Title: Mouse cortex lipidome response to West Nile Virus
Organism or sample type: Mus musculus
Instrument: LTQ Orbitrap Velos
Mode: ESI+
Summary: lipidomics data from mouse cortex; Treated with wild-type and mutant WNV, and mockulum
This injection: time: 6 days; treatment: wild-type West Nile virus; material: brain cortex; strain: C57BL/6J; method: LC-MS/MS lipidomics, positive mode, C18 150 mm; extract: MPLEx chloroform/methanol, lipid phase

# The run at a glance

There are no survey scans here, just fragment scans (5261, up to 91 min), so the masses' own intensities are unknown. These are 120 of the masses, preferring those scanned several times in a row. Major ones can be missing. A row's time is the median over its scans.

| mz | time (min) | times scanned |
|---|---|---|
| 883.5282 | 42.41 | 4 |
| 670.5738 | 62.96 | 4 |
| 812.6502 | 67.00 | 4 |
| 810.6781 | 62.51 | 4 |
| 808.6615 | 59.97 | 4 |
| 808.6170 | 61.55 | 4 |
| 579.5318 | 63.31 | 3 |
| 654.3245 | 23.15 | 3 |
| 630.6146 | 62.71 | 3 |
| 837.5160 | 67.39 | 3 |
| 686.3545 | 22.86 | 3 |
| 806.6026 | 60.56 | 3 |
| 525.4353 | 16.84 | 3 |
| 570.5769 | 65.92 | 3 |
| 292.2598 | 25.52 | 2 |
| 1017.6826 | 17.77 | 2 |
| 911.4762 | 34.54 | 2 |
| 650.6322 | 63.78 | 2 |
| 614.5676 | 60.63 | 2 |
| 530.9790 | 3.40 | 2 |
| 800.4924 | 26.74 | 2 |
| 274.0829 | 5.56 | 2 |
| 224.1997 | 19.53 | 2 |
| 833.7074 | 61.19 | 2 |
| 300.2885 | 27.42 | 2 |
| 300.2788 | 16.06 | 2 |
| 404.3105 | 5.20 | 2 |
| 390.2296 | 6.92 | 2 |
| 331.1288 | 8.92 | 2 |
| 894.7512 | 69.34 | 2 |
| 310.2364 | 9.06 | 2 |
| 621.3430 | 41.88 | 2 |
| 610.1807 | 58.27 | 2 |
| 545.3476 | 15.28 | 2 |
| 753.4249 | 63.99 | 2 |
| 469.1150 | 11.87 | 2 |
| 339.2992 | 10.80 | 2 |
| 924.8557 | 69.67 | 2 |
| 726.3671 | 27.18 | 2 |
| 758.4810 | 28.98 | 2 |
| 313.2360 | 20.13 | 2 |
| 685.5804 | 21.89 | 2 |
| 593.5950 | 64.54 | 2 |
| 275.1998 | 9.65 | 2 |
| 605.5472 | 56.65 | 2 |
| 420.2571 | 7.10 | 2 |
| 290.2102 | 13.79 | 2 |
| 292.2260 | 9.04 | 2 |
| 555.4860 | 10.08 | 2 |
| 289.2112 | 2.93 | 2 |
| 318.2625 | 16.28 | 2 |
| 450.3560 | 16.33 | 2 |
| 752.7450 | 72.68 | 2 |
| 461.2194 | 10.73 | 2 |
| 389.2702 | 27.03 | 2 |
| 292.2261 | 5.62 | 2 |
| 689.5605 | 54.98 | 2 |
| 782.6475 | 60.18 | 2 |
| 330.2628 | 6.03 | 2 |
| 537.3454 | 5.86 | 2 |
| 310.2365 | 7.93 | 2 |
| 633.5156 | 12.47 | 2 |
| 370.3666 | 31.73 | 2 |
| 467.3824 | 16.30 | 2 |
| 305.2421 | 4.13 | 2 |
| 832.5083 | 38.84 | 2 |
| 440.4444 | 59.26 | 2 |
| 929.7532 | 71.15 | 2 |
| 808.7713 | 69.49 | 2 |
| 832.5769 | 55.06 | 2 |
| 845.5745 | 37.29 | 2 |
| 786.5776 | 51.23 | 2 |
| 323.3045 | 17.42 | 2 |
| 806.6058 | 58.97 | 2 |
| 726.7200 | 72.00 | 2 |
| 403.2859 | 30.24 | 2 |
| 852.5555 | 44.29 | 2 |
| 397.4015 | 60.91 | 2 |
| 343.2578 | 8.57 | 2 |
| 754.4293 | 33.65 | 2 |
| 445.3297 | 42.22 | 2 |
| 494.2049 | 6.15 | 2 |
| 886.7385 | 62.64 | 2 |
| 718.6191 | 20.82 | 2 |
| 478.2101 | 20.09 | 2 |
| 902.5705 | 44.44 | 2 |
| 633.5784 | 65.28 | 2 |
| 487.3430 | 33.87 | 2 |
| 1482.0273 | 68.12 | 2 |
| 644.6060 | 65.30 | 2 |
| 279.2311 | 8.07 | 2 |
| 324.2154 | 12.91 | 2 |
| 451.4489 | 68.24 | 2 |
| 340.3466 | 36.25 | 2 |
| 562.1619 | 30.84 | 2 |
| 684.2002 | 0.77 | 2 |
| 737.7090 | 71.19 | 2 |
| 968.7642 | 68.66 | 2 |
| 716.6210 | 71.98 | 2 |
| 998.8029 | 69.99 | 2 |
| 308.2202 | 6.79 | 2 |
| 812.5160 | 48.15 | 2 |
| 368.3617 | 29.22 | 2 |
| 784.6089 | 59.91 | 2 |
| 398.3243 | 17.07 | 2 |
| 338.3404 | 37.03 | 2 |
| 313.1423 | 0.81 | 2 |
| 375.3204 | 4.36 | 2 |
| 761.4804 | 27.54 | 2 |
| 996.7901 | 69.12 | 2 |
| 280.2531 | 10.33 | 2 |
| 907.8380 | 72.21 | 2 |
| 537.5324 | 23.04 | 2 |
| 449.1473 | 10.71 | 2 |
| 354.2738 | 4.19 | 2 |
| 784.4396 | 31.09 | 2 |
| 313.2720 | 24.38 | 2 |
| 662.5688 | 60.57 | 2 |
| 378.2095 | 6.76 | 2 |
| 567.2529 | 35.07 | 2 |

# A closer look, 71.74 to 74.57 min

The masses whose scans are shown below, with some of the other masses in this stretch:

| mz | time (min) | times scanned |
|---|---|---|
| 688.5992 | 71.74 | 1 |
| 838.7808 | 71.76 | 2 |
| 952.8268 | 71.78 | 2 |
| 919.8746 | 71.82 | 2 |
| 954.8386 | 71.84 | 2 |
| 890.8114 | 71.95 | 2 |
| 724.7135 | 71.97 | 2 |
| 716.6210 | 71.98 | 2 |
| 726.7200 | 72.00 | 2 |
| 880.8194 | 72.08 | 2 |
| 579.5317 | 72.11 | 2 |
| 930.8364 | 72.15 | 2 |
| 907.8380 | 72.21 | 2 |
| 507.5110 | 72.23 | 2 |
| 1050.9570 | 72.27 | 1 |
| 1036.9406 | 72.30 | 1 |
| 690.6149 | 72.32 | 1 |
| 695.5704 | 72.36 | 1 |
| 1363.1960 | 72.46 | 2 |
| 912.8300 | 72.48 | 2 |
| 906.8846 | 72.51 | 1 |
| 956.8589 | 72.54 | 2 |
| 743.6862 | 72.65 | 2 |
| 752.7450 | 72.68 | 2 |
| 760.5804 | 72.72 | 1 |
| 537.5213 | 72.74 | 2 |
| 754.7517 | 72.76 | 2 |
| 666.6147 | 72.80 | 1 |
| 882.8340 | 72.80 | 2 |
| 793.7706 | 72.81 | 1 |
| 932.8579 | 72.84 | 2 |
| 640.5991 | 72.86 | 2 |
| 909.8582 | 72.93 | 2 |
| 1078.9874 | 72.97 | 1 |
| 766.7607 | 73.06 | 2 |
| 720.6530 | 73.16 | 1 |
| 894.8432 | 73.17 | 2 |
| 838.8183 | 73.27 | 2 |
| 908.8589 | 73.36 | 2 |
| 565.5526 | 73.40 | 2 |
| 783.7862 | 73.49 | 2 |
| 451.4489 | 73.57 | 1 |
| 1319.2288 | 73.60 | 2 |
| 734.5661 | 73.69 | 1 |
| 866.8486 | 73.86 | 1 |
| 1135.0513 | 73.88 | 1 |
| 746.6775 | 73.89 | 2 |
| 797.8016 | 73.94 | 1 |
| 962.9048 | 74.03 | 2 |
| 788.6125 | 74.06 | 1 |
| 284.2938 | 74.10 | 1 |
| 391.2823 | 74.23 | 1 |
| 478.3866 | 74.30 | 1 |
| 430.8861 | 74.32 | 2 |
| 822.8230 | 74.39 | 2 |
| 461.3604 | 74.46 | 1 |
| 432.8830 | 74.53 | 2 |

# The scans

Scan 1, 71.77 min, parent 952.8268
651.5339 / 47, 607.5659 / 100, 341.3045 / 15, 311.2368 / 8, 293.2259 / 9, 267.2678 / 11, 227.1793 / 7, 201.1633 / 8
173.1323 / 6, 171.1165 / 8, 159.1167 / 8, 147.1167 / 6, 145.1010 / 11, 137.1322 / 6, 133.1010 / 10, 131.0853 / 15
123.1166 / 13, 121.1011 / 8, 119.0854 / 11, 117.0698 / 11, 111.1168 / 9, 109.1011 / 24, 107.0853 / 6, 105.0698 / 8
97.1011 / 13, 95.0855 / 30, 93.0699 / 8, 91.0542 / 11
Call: Lipid: TG 58:6 (C61H106O6, [M+NH4]+). Only the total of carbons and double bonds is known.
Peak assignments:
  m/z 91.0542 C7H7+
  m/z 93.0699 C7H9+
  m/z 95.0855 C7H11+
  m/z 97.1011 C7H13+
  m/z 105.0698 C8H9+
  m/z 107.0853 C8H11+
  m/z 109.1011 C8H13+
  m/z 111.1168 C8H15+
  m/z 117.0698 C9H9+
  m/z 119.0854 C9H11+
  m/z 121.1011 C9H13+
  m/z 123.1166 C9H15+
  m/z 131.0853 C10H11+
  m/z 133.1010 C10H13+
  m/z 137.1322 C10H17+
  m/z 145.1010 C11H13+
  m/z 147.1167 C11H15+
  m/z 159.1167 C12H15+
  m/z 171.1165 C13H15+
  m/z 173.1323 C13H17+
  m/z 201.1633 C15H21+
  m/z 227.1793 C17H23+
  m/z 267.2678 C18H35O+
  m/z 293.2259 C22H29+
  m/z 311.2368 C22H31O+
  m/z 341.3045 C21H41O3+
  m/z 607.5659 C39H75O4+
  m/z 651.5339 C43H71O4+

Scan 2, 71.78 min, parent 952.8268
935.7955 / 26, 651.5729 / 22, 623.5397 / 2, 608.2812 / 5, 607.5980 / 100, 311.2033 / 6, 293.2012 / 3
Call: Ion formula probably C61H110NO6+.
Peak assignments:
  m/z 607.5980 C40H79O3+
  m/z 651.5729 C44H75O3+

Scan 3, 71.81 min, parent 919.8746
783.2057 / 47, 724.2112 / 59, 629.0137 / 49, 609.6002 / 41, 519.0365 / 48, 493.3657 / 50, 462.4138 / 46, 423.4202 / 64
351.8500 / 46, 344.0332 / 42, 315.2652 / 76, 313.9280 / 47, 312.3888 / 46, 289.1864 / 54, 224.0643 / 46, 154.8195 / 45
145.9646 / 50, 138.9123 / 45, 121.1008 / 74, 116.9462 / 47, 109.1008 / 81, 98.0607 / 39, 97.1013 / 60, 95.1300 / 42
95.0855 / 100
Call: Ion formula probably C58H115N2O5+.

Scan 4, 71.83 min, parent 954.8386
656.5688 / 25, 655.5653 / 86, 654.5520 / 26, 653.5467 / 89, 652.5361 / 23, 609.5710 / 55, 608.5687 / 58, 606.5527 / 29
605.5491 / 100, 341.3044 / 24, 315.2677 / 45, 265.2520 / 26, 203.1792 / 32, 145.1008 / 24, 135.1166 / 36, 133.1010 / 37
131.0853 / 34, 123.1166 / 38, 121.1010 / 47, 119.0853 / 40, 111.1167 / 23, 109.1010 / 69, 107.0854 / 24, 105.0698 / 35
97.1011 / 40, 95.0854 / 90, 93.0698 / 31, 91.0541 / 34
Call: Composition C61H112NO6+; not identified further.
Peak assignments:
  m/z 91.0541 C7H7+
  m/z 93.0698 C7H9+
  m/z 95.0854 C7H11+
  m/z 97.1011 C7H13+
  m/z 105.0698 C8H9+
  m/z 107.0854 C8H11+
  m/z 109.1010 C8H13+
  m/z 111.1167 C8H15+
  m/z 119.0853 C9H11+
  m/z 121.1010 C9H13+
  m/z 123.1166 C9H15+
  m/z 131.0853 C10H11+
  m/z 133.1010 C10H13+
  m/z 135.1166 C10H15+
  m/z 145.1008 C11H13+
  m/z 203.1792 C15H23+
  m/z 265.2520 C18H33O+
  m/z 315.2677 C22H35O+
  m/z 341.3044 C21H41O3+
  m/z 605.5491 C39H73O4+
  m/z 653.5467 C43H73O4+
  m/z 655.5653 C43H75O4+

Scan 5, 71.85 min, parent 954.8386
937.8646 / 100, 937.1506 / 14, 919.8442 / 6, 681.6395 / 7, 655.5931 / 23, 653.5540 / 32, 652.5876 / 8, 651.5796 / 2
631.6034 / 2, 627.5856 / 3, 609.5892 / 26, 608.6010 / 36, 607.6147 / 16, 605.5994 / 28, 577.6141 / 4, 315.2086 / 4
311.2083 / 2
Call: Composition C61H112NO6+; not identified further. A better scan would help confirm this.

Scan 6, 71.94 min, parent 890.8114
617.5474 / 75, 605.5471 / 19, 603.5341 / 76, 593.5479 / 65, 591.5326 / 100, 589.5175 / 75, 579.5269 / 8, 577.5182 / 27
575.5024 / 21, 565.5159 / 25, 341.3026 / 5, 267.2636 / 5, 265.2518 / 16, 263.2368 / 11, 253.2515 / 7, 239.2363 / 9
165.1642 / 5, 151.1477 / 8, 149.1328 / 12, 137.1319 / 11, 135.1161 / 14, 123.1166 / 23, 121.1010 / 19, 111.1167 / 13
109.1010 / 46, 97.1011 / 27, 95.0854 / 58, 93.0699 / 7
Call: [M+NH4]+ of TG 53:2, C56H104O6 (rule-based lipid annotation).
Peak assignments:
  m/z 93.0699 C7H9+
  m/z 95.0854 C7H11+
  m/z 97.1011 C7H13+
  m/z 109.1010 C8H13+
  m/z 111.1167 C8H15+
  m/z 121.1010 C9H13+
  m/z 123.1166 C9H15+
  m/z 135.1161 C10H15+
  m/z 137.1319 C10H17+
  m/z 149.1328 C11H17+
  m/z 151.1477 C11H19+
  m/z 165.1642 C12H21+
  m/z 239.2363 C16H31O+
  m/z 253.2515 C17H33O+
  m/z 263.2368 C18H31O+
  m/z 265.2518 C18H33O+
  m/z 341.3026 C21H41O3+
  m/z 565.5159 C36H69O4+
  m/z 575.5024 C37H67O4+
  m/z 577.5182 C37H69O4+
  m/z 589.5175 C38H69O4+
  m/z 591.5326 C38H71O4+
  m/z 593.5479 C38H73O4+
  m/z 603.5341 C39H71O4+
  m/z 605.5471 C39H73O4+
  m/z 617.5474 C40H73O4+

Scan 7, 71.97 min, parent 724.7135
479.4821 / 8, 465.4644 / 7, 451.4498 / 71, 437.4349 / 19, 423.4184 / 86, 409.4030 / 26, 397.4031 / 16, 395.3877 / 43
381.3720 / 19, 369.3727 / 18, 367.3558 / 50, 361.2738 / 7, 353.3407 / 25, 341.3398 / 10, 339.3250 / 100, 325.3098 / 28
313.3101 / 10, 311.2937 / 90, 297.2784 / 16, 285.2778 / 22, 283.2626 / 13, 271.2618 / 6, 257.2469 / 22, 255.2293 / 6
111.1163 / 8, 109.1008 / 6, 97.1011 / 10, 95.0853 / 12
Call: [M+NH4]+ of C46H90O4; a weak lead is 2-hexadecanoyloxytetradecyl hexadecanoate, CCCCCCCCCCCCCCCC(=O)OCC(CCCCCCCCCCCC)OC(=O)CCCCCCCCCCCCCCC or something close to it.
Peak assignments:
  m/z 95.0853 C7H11+
  m/z 97.1011 C7H13+
  m/z 109.1008 C8H13+
  m/z 111.1163 C8H15+
  m/z 257.2469 C16H33O2+
  m/z 271.2618 C17H35O2+
  m/z 283.2626 C18H35O2+
  m/z 285.2778 C18H37O2+
  m/z 297.2784 C19H37O2+
  m/z 311.2937 C20H39O2+
  m/z 313.3101 C20H41O2+
  m/z 325.3098 C21H41O2+
  m/z 339.3250 C22H43O2+
  m/z 341.3398 C22H45O2+
  m/z 353.3407 C23H45O2+
  m/z 367.3558 C24H47O2+
  m/z 369.3727 C24H49O2+
  m/z 381.3720 C25H49O2+
  m/z 395.3877 C26H51O2+
  m/z 397.4031 C26H53O2+
  m/z 409.4030 C27H53O2+
  m/z 423.4184 C28H55O2+
  m/z 437.4349 C29H57O2+
  m/z 451.4498 C30H59O2+
  m/z 465.4644 C31H61O2+
  m/z 479.4821 C32H63O2+

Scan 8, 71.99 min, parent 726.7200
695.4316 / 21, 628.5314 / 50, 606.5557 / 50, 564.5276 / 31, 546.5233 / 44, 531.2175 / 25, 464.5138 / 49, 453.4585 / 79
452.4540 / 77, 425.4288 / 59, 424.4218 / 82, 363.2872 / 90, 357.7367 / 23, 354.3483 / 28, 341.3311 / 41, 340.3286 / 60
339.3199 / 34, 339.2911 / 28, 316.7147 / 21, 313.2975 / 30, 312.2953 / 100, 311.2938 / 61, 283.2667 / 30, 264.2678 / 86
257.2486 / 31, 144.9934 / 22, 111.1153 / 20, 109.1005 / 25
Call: Ion formula probably C46H94NO4+. The selected precursor is its M+2 isotope peak.

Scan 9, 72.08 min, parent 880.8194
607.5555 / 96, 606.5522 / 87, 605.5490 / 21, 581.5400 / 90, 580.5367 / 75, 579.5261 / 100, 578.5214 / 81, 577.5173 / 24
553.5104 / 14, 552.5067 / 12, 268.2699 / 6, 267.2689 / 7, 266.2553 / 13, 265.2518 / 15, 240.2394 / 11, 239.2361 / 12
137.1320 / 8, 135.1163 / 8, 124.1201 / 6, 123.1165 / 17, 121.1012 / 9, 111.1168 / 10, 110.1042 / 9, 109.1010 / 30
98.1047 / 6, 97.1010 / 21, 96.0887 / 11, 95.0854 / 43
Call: By mass alone: 137.1320 C10H17+, 135.1163 C10H15+, 123.1165 C9H15+, 121.1012 C9H13+, 111.1168 C8H15+, 109.1010 C8H13+, 97.1010 C7H13+, 95.0854 C7H11+. No confident formula. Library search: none.

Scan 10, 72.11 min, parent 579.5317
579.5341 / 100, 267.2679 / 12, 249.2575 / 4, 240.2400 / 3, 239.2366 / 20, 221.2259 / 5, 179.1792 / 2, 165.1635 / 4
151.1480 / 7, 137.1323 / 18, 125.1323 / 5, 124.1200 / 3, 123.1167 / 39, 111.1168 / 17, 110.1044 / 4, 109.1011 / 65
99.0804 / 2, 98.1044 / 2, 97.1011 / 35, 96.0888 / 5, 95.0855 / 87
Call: Ion formula probably C37H71O4+.
Peak assignments:
  m/z 95.0855 C7H11+
  m/z 97.1011 C7H13+
  m/z 109.1011 C8H13+
  m/z 111.1168 C8H15+
  m/z 123.1167 C9H15+
  m/z 125.1323 C9H17+
  m/z 137.1323 C10H17+
  m/z 151.1480 C11H19+
  m/z 165.1635 C12H21+
  m/z 221.2259 C16H29+
  m/z 239.2366 C16H31O+
  m/z 249.2575 C18H33+
  m/z 267.2679 C18H35O+
  m/z 579.5341 C37H71O4+ precursor

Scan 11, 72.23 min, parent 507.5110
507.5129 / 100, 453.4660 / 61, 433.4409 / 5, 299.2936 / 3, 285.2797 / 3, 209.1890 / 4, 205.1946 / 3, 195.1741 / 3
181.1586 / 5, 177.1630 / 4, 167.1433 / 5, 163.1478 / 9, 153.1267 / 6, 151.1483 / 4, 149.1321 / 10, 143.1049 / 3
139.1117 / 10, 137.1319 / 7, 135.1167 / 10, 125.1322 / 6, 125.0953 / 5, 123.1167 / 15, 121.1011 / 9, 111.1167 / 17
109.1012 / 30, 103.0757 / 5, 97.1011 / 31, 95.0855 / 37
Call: Ion formula probably C34H67O2+.
Peak assignments:
  m/z 95.0855 C7H11+
  m/z 97.1011 C7H13+
  m/z 103.0757 C5H11O2+
  m/z 109.1012 C8H13+
  m/z 111.1167 C8H15+
  m/z 121.1011 C9H13+
  m/z 123.1167 C9H15+
  m/z 125.0953 C8H13O+
  m/z 125.1322 C9H17+
  m/z 135.1167 C10H15+
  m/z 137.1319 C10H17+
  m/z 139.1117 C9H15O+
  m/z 149.1321 C11H17+
  m/z 151.1483 C11H19+
  m/z 153.1267 C10H17O+
  m/z 163.1478 C12H19+
  m/z 167.1433 C11H19O+
  m/z 177.1630 C13H21+
  m/z 181.1586 C12H21O+
  m/z 195.1741 C13H23O+
  m/z 205.1946 C15H25+
  m/z 209.1890 C14H25O+
  m/z 285.2797 C18H37O2+
  m/z 299.2936 C19H39O2+
  m/z 433.4409 C30H57O+ loss of C4H10O
  m/z 453.4660 C30H61O2+ loss of C4H6
  m/z 507.5129 C34H67O2+ precursor

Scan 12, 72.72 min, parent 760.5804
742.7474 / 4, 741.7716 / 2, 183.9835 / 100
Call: Composition C42H83NO8P+; not identified further. A better scan would help confirm this. Some main peaks are unassigned, so the spectrum may be mixed.

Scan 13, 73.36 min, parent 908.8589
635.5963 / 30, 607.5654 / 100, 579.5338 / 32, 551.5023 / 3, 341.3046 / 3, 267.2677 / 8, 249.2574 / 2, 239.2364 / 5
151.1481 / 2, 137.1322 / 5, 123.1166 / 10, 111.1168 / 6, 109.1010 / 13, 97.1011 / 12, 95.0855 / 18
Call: Lipid: TG 54:0 (C57H110O6, [M+NH4]+).
Peak assignments:
  m/z 95.0855 C7H11+
  m/z 97.1011 C7H13+
  m/z 109.1010 C8H13+
  m/z 111.1168 C8H15+
  m/z 123.1166 C9H15+
  m/z 137.1322 C10H17+
  m/z 239.2364 C16H31O+
  m/z 267.2677 C18H35O+
  m/z 579.5338 C37H71O4+
  m/z 607.5654 C39H75O4+
  m/z 635.5963 C41H79O4+

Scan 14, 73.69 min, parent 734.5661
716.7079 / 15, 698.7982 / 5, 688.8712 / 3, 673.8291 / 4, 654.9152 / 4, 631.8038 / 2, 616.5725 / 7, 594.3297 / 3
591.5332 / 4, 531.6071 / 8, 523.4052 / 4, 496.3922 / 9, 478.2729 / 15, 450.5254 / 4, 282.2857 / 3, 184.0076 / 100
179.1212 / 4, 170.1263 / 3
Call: Ion formula probably C40H81NO8P+. A better scan would help confirm this.

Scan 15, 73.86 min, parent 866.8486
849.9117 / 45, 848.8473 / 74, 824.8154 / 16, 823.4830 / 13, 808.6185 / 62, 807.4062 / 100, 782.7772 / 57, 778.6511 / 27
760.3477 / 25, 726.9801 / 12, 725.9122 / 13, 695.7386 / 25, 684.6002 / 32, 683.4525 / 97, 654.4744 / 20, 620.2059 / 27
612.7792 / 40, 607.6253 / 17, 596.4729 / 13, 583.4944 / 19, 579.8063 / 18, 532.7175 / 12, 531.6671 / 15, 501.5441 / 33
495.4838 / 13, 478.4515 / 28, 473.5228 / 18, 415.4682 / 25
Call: Ion formula probably C55H112NO5+.

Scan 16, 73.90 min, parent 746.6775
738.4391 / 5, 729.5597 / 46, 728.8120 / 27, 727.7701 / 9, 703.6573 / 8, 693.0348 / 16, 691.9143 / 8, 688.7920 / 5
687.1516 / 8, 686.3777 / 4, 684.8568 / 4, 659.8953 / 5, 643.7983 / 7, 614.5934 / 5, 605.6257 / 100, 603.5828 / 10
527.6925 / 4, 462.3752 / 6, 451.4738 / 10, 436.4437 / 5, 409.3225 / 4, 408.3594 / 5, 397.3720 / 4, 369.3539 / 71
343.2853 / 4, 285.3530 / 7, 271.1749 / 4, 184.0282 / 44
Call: Fragments are those of a cholesteryl ester. Mass fits CE 24:4, C51H84O2, as [M+NH4]+.
Peak assignments:
  m/z 603.5828 C44H75+ loss of C7H13NO2

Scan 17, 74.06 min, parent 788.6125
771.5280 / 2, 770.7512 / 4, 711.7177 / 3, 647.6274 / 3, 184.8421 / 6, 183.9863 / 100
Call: Ion formula probably C44H87NO8P+.

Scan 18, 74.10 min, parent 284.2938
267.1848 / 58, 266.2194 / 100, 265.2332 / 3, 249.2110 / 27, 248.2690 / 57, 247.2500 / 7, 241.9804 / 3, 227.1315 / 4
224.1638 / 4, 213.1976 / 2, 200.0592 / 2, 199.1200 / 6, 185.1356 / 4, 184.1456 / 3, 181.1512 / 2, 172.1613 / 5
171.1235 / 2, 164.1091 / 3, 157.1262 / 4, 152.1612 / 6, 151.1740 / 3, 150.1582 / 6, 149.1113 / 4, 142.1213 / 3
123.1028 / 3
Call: Ion formula probably C18H38NO+. Some main peaks are unassigned, so the spectrum may be mixed.

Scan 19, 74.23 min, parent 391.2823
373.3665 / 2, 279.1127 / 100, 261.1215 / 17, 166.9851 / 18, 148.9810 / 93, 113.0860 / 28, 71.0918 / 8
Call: Ion formula probably C24H39O4+. A better scan would help confirm this. Some main peaks are unassigned, so the spectrum may be mixed.

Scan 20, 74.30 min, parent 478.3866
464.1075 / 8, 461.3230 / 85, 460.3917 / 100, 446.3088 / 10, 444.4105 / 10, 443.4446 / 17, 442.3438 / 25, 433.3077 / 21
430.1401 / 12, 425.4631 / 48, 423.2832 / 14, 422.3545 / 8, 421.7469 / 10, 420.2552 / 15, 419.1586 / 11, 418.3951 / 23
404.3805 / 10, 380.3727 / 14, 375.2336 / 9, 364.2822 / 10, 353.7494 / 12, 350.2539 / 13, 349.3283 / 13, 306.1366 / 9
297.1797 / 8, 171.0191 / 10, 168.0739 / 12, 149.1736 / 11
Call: Ion formula probably C29H52NO4+. A better scan would help confirm this.

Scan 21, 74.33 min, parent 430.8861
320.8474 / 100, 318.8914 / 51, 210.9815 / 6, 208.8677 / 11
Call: Likely inorganic or metal-containing ion. A better scan would help confirm this.

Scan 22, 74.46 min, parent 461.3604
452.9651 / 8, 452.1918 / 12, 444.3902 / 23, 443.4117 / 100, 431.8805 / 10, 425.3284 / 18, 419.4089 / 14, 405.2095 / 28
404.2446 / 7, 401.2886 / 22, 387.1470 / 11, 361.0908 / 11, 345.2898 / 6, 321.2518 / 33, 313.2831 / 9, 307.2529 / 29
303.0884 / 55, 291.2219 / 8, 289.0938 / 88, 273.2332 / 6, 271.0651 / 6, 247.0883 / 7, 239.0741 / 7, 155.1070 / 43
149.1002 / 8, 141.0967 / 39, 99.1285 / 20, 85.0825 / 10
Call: Composition C29H49O4+; not identified further. A better scan would help confirm this. Some main peaks are unassigned, so the spectrum may be mixed.

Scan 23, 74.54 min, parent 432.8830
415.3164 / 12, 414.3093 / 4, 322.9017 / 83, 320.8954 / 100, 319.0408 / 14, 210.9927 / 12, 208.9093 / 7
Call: Likely inorganic or metal-containing ion. A better scan would help confirm this.

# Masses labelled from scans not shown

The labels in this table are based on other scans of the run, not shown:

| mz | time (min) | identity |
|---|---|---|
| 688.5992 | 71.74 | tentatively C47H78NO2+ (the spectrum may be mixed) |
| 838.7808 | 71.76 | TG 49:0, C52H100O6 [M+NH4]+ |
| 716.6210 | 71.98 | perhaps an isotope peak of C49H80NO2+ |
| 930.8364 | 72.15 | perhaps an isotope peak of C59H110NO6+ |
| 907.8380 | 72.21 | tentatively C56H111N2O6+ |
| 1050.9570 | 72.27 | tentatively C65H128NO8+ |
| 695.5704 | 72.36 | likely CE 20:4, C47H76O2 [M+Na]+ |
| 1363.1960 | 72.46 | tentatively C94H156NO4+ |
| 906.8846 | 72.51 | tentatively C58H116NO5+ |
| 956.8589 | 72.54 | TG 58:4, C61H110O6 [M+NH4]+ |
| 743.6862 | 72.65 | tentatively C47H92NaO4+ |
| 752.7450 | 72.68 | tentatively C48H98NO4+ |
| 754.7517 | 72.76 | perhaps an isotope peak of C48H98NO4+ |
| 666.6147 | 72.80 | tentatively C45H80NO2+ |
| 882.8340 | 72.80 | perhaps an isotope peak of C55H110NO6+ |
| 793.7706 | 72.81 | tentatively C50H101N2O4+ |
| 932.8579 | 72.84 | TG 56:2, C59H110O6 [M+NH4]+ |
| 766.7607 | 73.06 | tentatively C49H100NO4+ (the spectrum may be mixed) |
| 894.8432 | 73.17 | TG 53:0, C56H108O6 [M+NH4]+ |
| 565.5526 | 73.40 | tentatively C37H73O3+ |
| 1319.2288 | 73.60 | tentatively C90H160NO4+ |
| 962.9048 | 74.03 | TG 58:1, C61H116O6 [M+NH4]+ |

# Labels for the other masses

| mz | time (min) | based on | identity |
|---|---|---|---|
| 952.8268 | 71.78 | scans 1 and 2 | TG 58:6, C61H106O6 [M+NH4]+ |
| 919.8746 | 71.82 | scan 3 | tentatively C58H115N2O5+ |
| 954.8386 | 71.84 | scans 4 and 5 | C61H112NO6+ |
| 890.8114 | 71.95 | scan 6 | TG 53:2, C56H104O6 [M+NH4]+ |
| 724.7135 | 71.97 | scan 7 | tentatively 2-hexadecanoyloxytetradecyl hexadecanoate or an isomer, C46H90O4 [M+NH4]+ |
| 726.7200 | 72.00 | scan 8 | perhaps an isotope peak of C46H94NO4+ |
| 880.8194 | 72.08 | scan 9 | unassigned |
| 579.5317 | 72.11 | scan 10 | tentatively C37H71O4+ |
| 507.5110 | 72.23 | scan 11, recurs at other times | tentatively C34H67O2+ (perhaps background, or a peak's tail) |
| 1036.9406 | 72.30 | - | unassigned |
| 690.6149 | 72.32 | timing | probably [M+NH4]+ of the molecule that gives 695.5704 (likely CE 20:4) |
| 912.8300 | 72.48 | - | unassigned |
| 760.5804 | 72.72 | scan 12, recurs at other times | probably C42H83NO8P+ (the spectrum may be mixed) (perhaps background, or a peak's tail) |
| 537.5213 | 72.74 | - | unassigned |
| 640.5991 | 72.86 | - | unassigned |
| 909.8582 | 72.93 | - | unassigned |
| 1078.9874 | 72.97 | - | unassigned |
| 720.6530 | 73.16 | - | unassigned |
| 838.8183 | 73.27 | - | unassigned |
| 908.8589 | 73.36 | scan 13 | TG 54:0, C57H110O6 [M+NH4]+ |
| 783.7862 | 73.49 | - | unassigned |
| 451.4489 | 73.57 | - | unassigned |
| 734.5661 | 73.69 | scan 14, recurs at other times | tentatively C40H81NO8P+ (perhaps background, or a peak's tail) |
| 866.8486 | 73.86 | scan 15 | tentatively C55H112NO5+ |
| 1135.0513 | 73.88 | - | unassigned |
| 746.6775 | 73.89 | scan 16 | CE 24:4, C51H84O2 [M+NH4]+ |
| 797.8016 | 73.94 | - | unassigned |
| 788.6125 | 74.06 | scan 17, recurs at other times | tentatively C44H87NO8P+ (perhaps background, or a peak's tail) |
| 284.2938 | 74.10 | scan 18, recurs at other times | tentatively C18H38NO+ (the spectrum may be mixed) (perhaps background, or a peak's tail) |
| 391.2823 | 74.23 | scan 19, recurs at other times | tentatively C24H39O4+ (the spectrum may be mixed) (perhaps background, or a peak's tail) |
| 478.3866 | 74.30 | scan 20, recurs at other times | tentatively C29H52NO4+ (perhaps background, or a peak's tail) |
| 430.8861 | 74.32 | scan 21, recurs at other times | probably an inorganic or metal-containing ion (perhaps background, or a peak's tail) |
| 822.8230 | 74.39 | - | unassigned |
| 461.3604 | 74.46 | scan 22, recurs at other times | probably C29H49O4+ (the spectrum may be mixed) (perhaps background, or a peak's tail) |
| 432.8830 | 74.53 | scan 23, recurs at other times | probably an inorganic or metal-containing ion (perhaps background, or a peak's tail) |

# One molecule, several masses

- At 72.36 min, 2 masses probably come from one molecule, likely CE 20:4 (C47H76O2): 695.5704 [M+Na]+ and 690.6149 [M+NH4]+.